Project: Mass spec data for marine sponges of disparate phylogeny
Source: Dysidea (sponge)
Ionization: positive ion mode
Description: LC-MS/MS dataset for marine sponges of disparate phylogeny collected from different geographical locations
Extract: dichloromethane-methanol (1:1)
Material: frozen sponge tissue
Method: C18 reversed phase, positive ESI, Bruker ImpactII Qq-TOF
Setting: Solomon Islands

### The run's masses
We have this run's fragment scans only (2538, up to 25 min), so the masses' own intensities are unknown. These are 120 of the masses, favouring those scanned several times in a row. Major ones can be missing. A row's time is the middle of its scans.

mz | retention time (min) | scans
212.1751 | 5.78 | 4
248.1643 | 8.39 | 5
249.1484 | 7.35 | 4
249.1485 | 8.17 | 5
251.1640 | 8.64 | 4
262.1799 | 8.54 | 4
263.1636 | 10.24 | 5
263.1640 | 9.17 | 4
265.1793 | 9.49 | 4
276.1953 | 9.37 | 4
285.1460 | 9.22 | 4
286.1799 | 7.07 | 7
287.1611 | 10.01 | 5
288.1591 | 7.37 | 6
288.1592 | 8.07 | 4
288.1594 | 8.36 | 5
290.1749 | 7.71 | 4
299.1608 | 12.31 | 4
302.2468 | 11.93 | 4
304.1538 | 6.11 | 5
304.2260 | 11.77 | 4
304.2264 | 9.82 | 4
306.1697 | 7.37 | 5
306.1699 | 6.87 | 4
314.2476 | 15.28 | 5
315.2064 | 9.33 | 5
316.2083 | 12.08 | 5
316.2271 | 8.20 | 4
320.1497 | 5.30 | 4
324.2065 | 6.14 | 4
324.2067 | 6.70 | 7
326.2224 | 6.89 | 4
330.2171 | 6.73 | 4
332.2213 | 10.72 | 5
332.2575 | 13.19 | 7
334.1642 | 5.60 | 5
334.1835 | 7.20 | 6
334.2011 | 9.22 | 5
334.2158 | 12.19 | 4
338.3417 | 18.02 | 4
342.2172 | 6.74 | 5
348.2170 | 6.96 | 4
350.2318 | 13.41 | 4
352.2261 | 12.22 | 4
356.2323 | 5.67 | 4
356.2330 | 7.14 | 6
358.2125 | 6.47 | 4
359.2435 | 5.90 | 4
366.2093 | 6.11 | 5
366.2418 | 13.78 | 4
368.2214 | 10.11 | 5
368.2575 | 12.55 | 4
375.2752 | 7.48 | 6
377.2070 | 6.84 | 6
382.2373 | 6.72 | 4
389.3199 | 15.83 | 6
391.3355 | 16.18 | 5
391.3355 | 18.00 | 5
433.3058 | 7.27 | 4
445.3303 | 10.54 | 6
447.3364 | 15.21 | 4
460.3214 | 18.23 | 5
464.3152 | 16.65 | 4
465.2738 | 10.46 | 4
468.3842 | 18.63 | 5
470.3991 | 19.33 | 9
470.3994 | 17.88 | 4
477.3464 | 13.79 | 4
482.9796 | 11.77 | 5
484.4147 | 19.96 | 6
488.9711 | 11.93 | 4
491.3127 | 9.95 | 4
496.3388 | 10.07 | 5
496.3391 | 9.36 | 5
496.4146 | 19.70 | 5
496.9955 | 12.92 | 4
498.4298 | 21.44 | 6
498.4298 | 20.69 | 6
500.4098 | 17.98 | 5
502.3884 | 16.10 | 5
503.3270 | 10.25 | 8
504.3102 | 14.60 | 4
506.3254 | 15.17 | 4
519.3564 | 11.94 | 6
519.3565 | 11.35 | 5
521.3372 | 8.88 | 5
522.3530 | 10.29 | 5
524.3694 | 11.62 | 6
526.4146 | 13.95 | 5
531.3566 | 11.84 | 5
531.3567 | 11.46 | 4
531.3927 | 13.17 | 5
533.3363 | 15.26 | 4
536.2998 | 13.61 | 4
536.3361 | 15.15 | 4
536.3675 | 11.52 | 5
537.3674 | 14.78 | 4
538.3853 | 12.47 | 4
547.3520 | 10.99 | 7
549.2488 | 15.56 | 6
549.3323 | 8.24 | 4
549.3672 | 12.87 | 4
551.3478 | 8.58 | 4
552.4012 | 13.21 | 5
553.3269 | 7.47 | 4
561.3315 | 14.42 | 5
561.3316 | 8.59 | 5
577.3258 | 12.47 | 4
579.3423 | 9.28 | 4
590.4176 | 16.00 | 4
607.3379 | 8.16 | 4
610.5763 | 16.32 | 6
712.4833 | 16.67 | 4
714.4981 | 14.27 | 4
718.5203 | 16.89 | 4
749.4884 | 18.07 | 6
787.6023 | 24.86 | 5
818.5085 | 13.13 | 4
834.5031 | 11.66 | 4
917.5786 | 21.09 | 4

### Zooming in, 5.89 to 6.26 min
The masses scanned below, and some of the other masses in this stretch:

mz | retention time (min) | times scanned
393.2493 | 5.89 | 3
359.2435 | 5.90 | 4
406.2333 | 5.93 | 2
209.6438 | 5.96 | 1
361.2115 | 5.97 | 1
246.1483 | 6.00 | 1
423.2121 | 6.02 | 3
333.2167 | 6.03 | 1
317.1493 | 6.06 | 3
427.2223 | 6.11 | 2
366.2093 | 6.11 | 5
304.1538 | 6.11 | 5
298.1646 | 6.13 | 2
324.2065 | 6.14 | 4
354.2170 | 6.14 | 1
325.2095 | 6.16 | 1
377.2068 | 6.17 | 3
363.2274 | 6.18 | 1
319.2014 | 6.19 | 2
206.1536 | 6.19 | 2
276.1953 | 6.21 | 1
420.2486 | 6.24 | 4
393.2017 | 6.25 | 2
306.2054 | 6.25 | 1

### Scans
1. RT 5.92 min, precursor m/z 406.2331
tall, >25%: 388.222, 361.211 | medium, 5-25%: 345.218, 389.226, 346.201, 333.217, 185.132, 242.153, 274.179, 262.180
Tentative composition C21H32N3O5+. Estimated probability 0.65.
Peaks:
  m/z 388.222 C21H30N3O4+ (H2O lost)
  m/z 361.211 C20H29N2O4+ (CH3NO lost)
  m/z 346.201 C20H28NO4+ (CH4N2O lost)
  m/z 345.218 C20H29N2O3+ (CH3NO2 lost)
  m/z 333.217 C19H29N2O3+ (C2H3NO2 lost)
  m/z 274.179 C17H24NO2+
  m/z 262.180 C16H24NO2+
  m/z 242.153 C16H20NO+
  m/z 185.132 C14H17+

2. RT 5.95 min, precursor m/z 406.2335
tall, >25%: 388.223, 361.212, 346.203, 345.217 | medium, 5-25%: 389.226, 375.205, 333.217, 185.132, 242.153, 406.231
Tentative composition C21H32N3O5+. Estimated probability 0.65.
Peaks:
  m/z 406.231 C21H32N3O5+ (precursor)
  m/z 388.223 C21H30N3O4+ (H2O lost)
  m/z 361.212 C20H29N2O4+ (CH3NO lost)
  m/z 345.217 C20H29N2O3+ (CH3NO2 lost)
  m/z 333.217 C19H29N2O3+ (C2H3NO2 lost)
  m/z 242.153 C16H20NO+
  m/z 185.132 C14H17+

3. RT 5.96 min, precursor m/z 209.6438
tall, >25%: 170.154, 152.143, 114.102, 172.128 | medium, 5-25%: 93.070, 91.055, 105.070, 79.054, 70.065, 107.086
No confident formula. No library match.

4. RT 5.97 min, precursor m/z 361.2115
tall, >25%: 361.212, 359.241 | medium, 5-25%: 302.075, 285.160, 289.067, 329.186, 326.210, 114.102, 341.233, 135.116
Neutral losses: CH4O to 329.186. Small ions: 114.102 C5H12N3+. No confident formula. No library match.

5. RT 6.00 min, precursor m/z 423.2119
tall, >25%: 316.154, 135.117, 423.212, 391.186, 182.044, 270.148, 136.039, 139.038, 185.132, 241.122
Ion C21H31N2O7+, likely [M+H]+ of C21H30N2O7; structure open. Estimated probability 0.77.
Peaks:
  m/z 423.212 C21H31N2O7+ (precursor)
  m/z 391.186 C20H27N2O6+ (CH4O lost)
  m/z 316.154 C18H22NO4+
  m/z 270.148 C17H20NO2+
  m/z 241.122 C16H17O2+
  m/z 185.132 C14H17+
  m/z 182.044 C8H8NO4+
  m/z 139.038 C7H7O3+
  m/z 136.039 C7H6NO2+

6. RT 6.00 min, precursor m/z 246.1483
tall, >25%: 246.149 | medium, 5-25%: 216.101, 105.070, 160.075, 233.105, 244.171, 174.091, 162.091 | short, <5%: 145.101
The ion is C15H20NO2+. Estimated probability 0.97.
Peaks:
  m/z 246.149 C15H20NO2+ (precursor)
  m/z 216.101 C13H14NO2+ (C2H6 lost)
  m/z 174.091 C11H12NO+ (C4H8O lost)
  m/z 162.091 C10H12NO+ (C5H8O lost)
  m/z 160.075 C10H10NO+ (C5H10O lost)
  m/z 145.101 C11H13+
  m/z 105.070 C8H9+
Possible structures for C15H19NO2 [M+H]+ (probability):
  CC1(C)C(=O)C(C#N)=CC2(C)C3CC3(O)CCC12 (0.07)
  C=C1CC(O)CC2(C)C=C3NC(=O)C(C)=C3CC12 (in silico) (0.06)
  Sterostrein M, CC1(C)CC2C(=O)c3cnccc3C(C)(O)C2C1 (0.06)
  other (0.81)

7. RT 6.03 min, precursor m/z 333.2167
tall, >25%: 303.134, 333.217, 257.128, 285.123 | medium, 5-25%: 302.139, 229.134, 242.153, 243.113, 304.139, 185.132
Neutral losses: C3H9NO2 to 242.153. No confident formula. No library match.

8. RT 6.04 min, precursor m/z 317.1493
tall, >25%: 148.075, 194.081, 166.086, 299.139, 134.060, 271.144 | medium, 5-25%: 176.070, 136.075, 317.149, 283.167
Ion C17H21N2O4+, likely [M+H]+ of C17H20N2O4; structure open. Estimated probability 0.83.
Peaks:
  m/z 317.149 C17H21N2O4+ (precursor)
  m/z 299.139 C17H19N2O3+ (H2O lost)
  m/z 271.144 C16H19N2O2+ (CH2O2 lost)
  m/z 194.081 C10H12NO3+
  m/z 176.070 C10H10NO2+
  m/z 166.086 C9H12NO2+
  m/z 148.075 C9H10NO+
  m/z 136.075 C8H10NO+
  m/z 134.060 C8H8NO+
Possible structures for C17H20N2O4 [M+H]+ (probability):
  Cc1c(C=O)[nH]c(Cc2[nH]c(C=O)c(C)c2CCC(=O)O)c1C (in silico) (0.13)
  Cc1c(C=O)[nH]c(Cc2[nH]c(C=O)c(CCC(=O)O)c2C)c1C (in silico) (0.03)
  other (0.84)

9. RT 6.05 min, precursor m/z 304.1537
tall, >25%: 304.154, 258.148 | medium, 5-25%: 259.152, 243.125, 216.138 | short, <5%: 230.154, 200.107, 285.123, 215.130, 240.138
Ion C17H22NO4+, likely [M+H]+ of C17H21NO4; structure open. Estimated probability 0.97.
Peaks:
  m/z 304.154 C17H22NO4+ (precursor)
  m/z 258.148 C16H20NO2+ (CH2O2 lost)
  m/z 230.154 C15H20NO+ (C2H2O3 lost)
  m/z 216.138 C14H18NO+ (C3H4O3 lost)
  m/z 200.107 C13H14NO+

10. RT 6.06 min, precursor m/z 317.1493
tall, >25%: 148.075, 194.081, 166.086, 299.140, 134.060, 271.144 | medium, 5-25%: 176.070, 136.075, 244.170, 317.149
The ion is C17H21N2O4+. Estimated probability 0.99.
Peaks:
  m/z 317.149 C17H21N2O4+ (precursor)
  m/z 299.140 C17H19N2O3+ (H2O lost)
  m/z 271.144 C16H19N2O2+ (CH2O2 lost)
  m/z 194.081 C10H12NO3+
  m/z 176.070 C10H10NO2+
  m/z 166.086 C9H12NO2+
  m/z 148.075 C9H10NO+
  m/z 136.075 C8H10NO+
  m/z 134.060 C8H8NO+

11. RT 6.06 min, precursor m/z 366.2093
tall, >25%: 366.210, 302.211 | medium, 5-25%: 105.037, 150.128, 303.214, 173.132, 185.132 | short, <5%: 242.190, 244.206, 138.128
Tentative composition C20H32NO3S+. Estimated probability 0.66.
Peaks:
  m/z 366.210 C20H32NO3S+ (precursor)
  m/z 302.211 C19H28NO2+ (CH4OS lost)
  m/z 244.206 C17H26N+
  m/z 242.190 C17H24N+
  m/z 185.132 C14H17+
  m/z 173.132 C13H17+
  m/z 150.128 C10H16N+
  m/z 138.128 C9H16N+
  m/z 105.037 C4H9OS+

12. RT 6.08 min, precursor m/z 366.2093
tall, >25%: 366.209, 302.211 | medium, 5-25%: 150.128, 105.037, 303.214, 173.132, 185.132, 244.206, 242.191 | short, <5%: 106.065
Tentative composition C20H32NO3S+. Estimated probability 0.66.
Peaks:
  m/z 366.209 C20H32NO3S+ (precursor)
  m/z 302.211 C19H28NO2+ (CH4OS lost)
  m/z 244.206 C17H26N+
  m/z 242.191 C17H24N+
  m/z 185.132 C14H17+
  m/z 173.132 C13H17+
  m/z 150.128 C10H16N+
  m/z 106.065 C7H8N+
  m/z 105.037 C4H9OS+

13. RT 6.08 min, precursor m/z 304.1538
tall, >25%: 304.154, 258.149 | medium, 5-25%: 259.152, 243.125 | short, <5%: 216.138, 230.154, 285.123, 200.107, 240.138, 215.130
Ion C17H22NO4+, likely [M+H]+ of C17H21NO4; structure open. Estimated probability 0.98.
Peaks:
  m/z 304.154 C17H22NO4+ (precursor)
  m/z 258.149 C16H20NO2+ (CH2O2 lost)
  m/z 230.154 C15H20NO+ (C2H2O3 lost)
  m/z 216.138 C14H18NO+ (C3H4O3 lost)
  m/z 200.107 C13H14NO+

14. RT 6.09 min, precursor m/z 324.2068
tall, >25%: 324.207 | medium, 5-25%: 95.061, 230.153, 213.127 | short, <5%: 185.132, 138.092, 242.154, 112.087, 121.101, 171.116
The ion is C20H26N3O+. Estimated probability 0.98.
Peaks:
  m/z 324.207 C20H26N3O+ (precursor)
  m/z 242.154 C16H20NO+ (C4H6N2 lost)
  m/z 230.153 C15H20NO+ (C5H6N2 lost)
  m/z 213.127 C15H17O+
  m/z 185.132 C14H17+
  m/z 171.116 C13H15+
  m/z 138.092 C8H12NO+
  m/z 112.087 C5H10N3+
  m/z 95.061 C5H7N2+

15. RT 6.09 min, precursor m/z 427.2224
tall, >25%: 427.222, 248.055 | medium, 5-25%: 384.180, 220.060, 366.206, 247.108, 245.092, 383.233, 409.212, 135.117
Ion C24H31N2O5+, likely [M+H]+ of C24H30N2O5; structure open. Estimated probability 0.94.
Peaks:
  m/z 427.222 C24H31N2O5+ (precursor)
  m/z 409.212 C24H29N2O4+ (H2O lost)
  m/z 384.180 C22H26NO5+ (C2H5N lost)
  m/z 383.233 C23H31N2O3+ (CO2 lost)
  m/z 366.206 C23H28NO3+ (CH3NO2 lost)
  m/z 248.055 C12H10NO5+
  m/z 247.108 C13H15N2O3+
  m/z 245.092 C13H13N2O3+
  m/z 220.060 C11H10NO4+

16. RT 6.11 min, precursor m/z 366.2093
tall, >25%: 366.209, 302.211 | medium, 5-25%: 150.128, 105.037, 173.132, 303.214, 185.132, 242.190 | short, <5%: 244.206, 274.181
Tentative composition C20H32NO3S+. Estimated probability 0.66.
Peaks:
  m/z 366.209 C20H32NO3S+ (precursor)
  m/z 302.211 C19H28NO2+ (CH4OS lost)
  m/z 274.181 C17H24NO2+ (C3H8OS lost)
  m/z 244.206 C17H26N+
  m/z 242.190 C17H24N+
  m/z 185.132 C14H17+
  m/z 173.132 C13H17+
  m/z 150.128 C10H16N+
  m/z 105.037 C4H9OS+

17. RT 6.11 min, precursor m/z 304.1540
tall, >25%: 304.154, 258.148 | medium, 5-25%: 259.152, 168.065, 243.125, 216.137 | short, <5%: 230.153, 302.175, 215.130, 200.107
Ion C17H22NO4+, likely [M+H]+ of C17H21NO4; structure open. Estimated probability 0.97.
Peaks:
  m/z 304.154 C17H22NO4+ (precursor)
  m/z 258.148 C16H20NO2+ (CH2O2 lost)
  m/z 230.153 C15H20NO+ (C2H2O3 lost)
  m/z 216.137 C14H18NO+ (C3H4O3 lost)
  m/z 200.107 C13H14NO+
  m/z 168.065 C8H10NO3+

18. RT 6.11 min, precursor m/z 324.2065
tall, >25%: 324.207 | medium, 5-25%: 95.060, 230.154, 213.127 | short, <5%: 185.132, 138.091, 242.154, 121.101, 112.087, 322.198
The ion is C20H26N3O+. Estimated probability 0.98.
Peaks:
  m/z 324.207 C20H26N3O+ (precursor)
  m/z 242.154 C16H20NO+ (C4H6N2 lost)
  m/z 230.154 C15H20NO+ (C5H6N2 lost)
  m/z 213.127 C15H17O+
  m/z 185.132 C14H17+
  m/z 138.091 C8H12NO+
  m/z 112.087 C5H10N3+
  m/z 95.060 C5H7N2+

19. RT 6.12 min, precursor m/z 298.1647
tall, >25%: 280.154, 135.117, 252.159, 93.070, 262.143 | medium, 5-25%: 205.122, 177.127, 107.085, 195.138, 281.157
Ion C15H24NO5+, likely [M+H]+ of C15H23NO5; structure open. Estimated probability 0.92. Class: Carboxylic acids and derivatives.
Peaks:
  m/z 280.154 C15H22NO4+ (H2O lost)
  m/z 262.143 C15H20NO3+ (2 H2O lost)
  m/z 252.159 C14H22NO3+ (CH2O2 lost)
  m/z 205.122 C13H17O2+ (C2H7NO3 lost)
  m/z 195.138 C12H19O2+
  m/z 177.127 C12H17O+
  m/z 107.085 C8H11+
  m/z 93.070 C7H9+

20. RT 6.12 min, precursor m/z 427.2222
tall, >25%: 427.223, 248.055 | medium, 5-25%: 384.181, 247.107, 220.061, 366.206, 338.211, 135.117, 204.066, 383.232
Ion C24H31N2O5+, likely [M+H]+ of C24H30N2O5; structure open. Estimated probability 0.95.
Peaks:
  m/z 427.223 C24H31N2O5+ (precursor)
  m/z 384.181 C22H26NO5+ (C2H5N lost)
  m/z 383.232 C23H31N2O3+ (CO2 lost)
  m/z 366.206 C23H28NO3+ (CH3NO2 lost)
  m/z 338.211 C22H28NO2+ (C2H3NO3 lost)
  m/z 248.055 C12H10NO5+
  m/z 247.107 C13H15N2O3+
  m/z 220.061 C11H10NO4+
  m/z 204.066 C11H10NO3+

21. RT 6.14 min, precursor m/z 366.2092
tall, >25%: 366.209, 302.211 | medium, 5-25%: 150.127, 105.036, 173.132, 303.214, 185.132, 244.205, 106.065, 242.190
Tentative composition C20H32NO3S+. Estimated probability 0.66.
Peaks:
  m/z 366.209 C20H32NO3S+ (precursor)
  m/z 302.211 C19H28NO2+ (CH4OS lost)
  m/z 244.205 C17H26N+
  m/z 242.190 C17H24N+
  m/z 185.132 C14H17+
  m/z 173.132 C13H17+
  m/z 150.127 C10H16N+
  m/z 106.065 C7H8N+
  m/z 105.036 C4H9OS+

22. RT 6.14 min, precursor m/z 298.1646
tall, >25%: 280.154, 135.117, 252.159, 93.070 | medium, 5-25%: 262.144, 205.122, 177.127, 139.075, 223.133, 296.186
Ion C15H24NO5+, likely [M+H]+ of C15H23NO5; structure open. Estimated probability 0.92. Class: Carboxylic acids and derivatives.
Peaks:
  m/z 280.154 C15H22NO4+ (H2O lost)
  m/z 262.144 C15H20NO3+ (2 H2O lost)
  m/z 252.159 C14H22NO3+ (CH2O2 lost)
  m/z 223.133 C13H19O3+ (C2H5NO2 lost)
  m/z 205.122 C13H17O2+ (C2H7NO3 lost)
  m/z 177.127 C12H17O+
  m/z 139.075 C8H11O2+
  m/z 93.070 C7H9+

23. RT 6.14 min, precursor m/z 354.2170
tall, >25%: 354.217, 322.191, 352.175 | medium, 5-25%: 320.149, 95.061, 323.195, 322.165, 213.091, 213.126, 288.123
Tentative composition C21H28N3O2+. Estimated probability 0.54.
Peaks:
  m/z 354.217 C21H28N3O2+ (precursor)
  m/z 322.191 C20H24N3O+ (CH4O lost)
  m/z 213.126 C13H15N3+•
  m/z 213.091 C14H13O2+
  m/z 95.061 C5H7N2+

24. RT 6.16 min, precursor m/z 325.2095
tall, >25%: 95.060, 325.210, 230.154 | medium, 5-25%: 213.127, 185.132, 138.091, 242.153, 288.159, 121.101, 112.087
Tentative composition C20H26N3O+. What was isolated is the M+1 isotope of that ion. Estimated probability 0.88.

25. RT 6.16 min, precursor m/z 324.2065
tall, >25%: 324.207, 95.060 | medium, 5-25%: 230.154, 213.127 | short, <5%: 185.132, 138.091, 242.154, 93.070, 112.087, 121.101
The ion is C20H26N3O+. Estimated probability 0.98.
Peaks:
  m/z 324.207 C20H26N3O+ (precursor)
  m/z 242.154 C16H20NO+ (C4H6N2 lost)
  m/z 230.154 C15H20NO+ (C5H6N2 lost)
  m/z 213.127 C15H17O+
  m/z 185.132 C14H17+
  m/z 138.091 C8H12NO+
  m/z 112.087 C5H10N3+
  m/z 95.060 C5H7N2+
  m/z 93.070 C7H9+

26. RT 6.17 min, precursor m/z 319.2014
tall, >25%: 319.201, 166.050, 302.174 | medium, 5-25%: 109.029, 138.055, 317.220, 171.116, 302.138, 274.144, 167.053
Ion C18H27N2O3+, likely [M+NH4]+ of C18H23NO3; structure open. Estimated probability 0.83.
Peaks:
  m/z 319.201 C18H27N2O3+ (precursor)
  m/z 302.174 C18H24NO3+ (NH3 lost)
  m/z 274.144 C16H20NO3+ (C2H7N lost)
  m/z 171.116 C13H15+
  m/z 166.050 C8H8NO3+
  m/z 138.055 C7H8NO2+
  m/z 109.029 C6H5O2+

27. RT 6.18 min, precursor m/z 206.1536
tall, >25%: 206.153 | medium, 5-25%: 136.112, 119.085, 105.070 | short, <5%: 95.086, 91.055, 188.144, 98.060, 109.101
Ion C13H20NO+, likely [M+H]+ of C13H19NO; structure open. Estimated probability 0.71.
Peaks:
  m/z 206.153 C13H20NO+ (precursor)
  m/z 188.144 C13H18N+ (H2O lost)
  m/z 136.112 C9H14N+ (C4H6O lost)
  m/z 119.085 C9H11+ (C4H9NO lost)
  m/z 109.101 C8H13+ (C5H7NO lost)
  m/z 105.070 C8H9+
  m/z 98.060 C5H8NO+
  m/z 95.086 C7H11+
  m/z 91.055 C7H7+

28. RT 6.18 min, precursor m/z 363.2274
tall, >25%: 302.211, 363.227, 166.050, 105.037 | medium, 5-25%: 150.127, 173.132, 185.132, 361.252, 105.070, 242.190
Tentative composition C20H31N2O4+. Estimated probability 0.73.
Peaks:
  m/z 363.227 C20H31N2O4+ (precursor)
  m/z 302.211 C19H28NO2+ (CH3NO2 lost)
  m/z 242.190 C17H24N+
  m/z 185.132 C14H17+
  m/z 173.132 C13H17+
  m/z 166.050 C8H8NO3+
  m/z 150.127 C10H16N+
  m/z 105.070 C8H9+

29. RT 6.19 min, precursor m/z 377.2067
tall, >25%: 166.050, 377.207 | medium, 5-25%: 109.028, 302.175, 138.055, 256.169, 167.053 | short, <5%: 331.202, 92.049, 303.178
Ion C20H29N2O5+, likely [M+H]+ of C20H28N2O5; structure open. Estimated probability 0.75.
Peaks:
  m/z 377.207 C20H29N2O5+ (precursor)
  m/z 331.202 C19H27N2O3+ (CH2O2 lost)
  m/z 302.175 C18H24NO3+ (C2H5NO2 lost)
  m/z 256.169 C17H22NO+
  m/z 166.050 C8H8NO3+
  m/z 138.055 C7H8NO2+
  m/z 109.028 C6H5O2+
  m/z 92.049 C6H6N+

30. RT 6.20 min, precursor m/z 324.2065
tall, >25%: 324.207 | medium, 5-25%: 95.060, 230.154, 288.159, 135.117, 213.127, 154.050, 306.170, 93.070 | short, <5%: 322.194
The ion is C20H26N3O+. Estimated probability 0.98.
Peaks:
  m/z 324.207 C20H26N3O+ (precursor)
  m/z 230.154 C15H20NO+ (C5H6N2 lost)
  m/z 213.127 C15H17O+
  m/z 95.060 C5H7N2+
  m/z 93.070 C7H9+

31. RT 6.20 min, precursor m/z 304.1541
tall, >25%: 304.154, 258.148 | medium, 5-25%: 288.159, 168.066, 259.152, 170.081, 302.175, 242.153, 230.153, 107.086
The ion is C17H22NO4+. Estimated probability 1.00.
Peaks:
  m/z 304.154 C17H22NO4+ (precursor)
  m/z 258.148 C16H20NO2+ (CH2O2 lost)
  m/z 242.153 C16H20NO+ (CH2O3 lost)
  m/z 230.153 C15H20NO+ (C2H2O3 lost)
  m/z 170.081 C8H12NO3+
  m/z 168.066 C8H10NO3+
  m/z 107.086 C8H11+

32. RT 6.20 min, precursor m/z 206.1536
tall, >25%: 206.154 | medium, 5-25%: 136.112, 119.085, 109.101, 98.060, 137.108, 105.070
Ion C13H20NO+, likely [M+H]+ of C13H19NO; structure open. Estimated probability 0.73.
Peaks:
  m/z 206.154 C13H20NO+ (precursor)
  m/z 136.112 C9H14N+ (C4H6O lost)
  m/z 119.085 C9H11+ (C4H9NO lost)
  m/z 109.101 C8H13+ (C5H7NO lost)
  m/z 105.070 C8H9+
  m/z 98.060 C5H8NO+

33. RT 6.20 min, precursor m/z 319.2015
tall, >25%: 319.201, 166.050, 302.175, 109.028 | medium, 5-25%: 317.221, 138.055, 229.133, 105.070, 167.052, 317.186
Ion C18H27N2O3+, likely [M+NH4]+ of C18H23NO3; structure open. Estimated probability 0.83.
Peaks:
  m/z 319.201 C18H27N2O3+ (precursor)
  m/z 302.175 C18H24NO3+ (NH3 lost)
  m/z 229.133 C14H17N2O+ (C4H10O2 lost)
  m/z 166.050 C8H8NO3+
  m/z 138.055 C7H8NO2+
  m/z 109.028 C6H5O2+
  m/z 105.070 C8H9+

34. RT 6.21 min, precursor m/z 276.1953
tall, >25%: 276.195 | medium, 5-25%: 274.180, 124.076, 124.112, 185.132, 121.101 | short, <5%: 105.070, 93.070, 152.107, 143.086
Ion C17H26NO2+, likely [M+H]+ of C17H25NO2; structure open. Estimated probability 0.84.
Peaks:
  m/z 276.195 C17H26NO2+ (precursor)
  m/z 185.132 C14H17+ (C3H9NO2 lost)
  m/z 152.107 C9H14NO+
  m/z 143.086 C11H11+
  m/z 124.112 C8H14N+
  m/z 124.076 C7H10NO+
  m/z 105.070 C8H9+
  m/z 93.070 C7H9+
Possible structures for C17H25NO2 [M+H]+ (probability):
  Lycoflexine, CC1CC(=O)C23CCCN4CCCC2(C4)C(=O)CC3C1 (0.09)
  Magellanine, CC1=CC(=O)C23CC4CN(C)CCC4C2C(O)CC3C1 (0.04)
  COC(=O)C1=C2CC3CN4CCCC(CC1)C24CC3C (in silico) (0.04)
  other (0.83)

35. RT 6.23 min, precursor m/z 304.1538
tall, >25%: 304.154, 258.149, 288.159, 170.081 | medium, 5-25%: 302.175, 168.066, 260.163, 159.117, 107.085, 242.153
The ion is C17H22NO4+. Estimated probability 1.00.
Peaks:
  m/z 304.154 C17H22NO4+ (precursor)
  m/z 260.163 C16H22NO2+ (CO2 lost)
  m/z 258.149 C16H20NO2+ (CH2O2 lost)
  m/z 242.153 C16H20NO+ (CH2O3 lost)
  m/z 170.081 C8H12NO3+
  m/z 168.066 C8H10NO3+
  m/z 159.117 C12H15+
  m/z 107.085 C8H11+

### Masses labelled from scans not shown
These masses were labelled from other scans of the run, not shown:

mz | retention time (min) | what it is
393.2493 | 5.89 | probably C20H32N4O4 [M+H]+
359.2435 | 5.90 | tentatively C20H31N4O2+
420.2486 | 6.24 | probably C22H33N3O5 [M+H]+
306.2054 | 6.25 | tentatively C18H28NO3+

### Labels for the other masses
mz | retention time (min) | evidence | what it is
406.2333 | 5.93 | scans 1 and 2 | tentatively C21H32N3O5+
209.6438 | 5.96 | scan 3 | no label
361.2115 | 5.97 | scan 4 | no label
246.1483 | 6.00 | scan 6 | C15H20NO2+
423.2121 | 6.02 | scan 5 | probably C21H30N2O7 [M+H]+
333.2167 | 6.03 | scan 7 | no label
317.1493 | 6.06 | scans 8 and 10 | probably C17H20N2O4 [M+H]+
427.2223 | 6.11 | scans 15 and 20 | probably C24H30N2O5 [M+H]+
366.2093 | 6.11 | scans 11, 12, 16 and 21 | tentatively C20H32NO3S+
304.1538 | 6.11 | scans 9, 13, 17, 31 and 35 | probably C17H21NO4 [M+H]+
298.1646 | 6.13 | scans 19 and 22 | probably C15H23NO5 [M+H]+
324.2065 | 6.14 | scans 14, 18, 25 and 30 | C20H26N3O+
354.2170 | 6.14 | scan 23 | tentatively C21H28N3O2+
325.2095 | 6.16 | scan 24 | perhaps an isotope peak of C20H26N3O+
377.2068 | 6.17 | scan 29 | probably C20H28N2O5 [M+H]+
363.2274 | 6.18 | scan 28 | tentatively C20H31N2O4+
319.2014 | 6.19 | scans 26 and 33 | probably C18H23NO3 [M+NH4]+
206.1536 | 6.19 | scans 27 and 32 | probably C13H19NO [M+H]+
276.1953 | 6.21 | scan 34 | probably C17H25NO2 [M+H]+
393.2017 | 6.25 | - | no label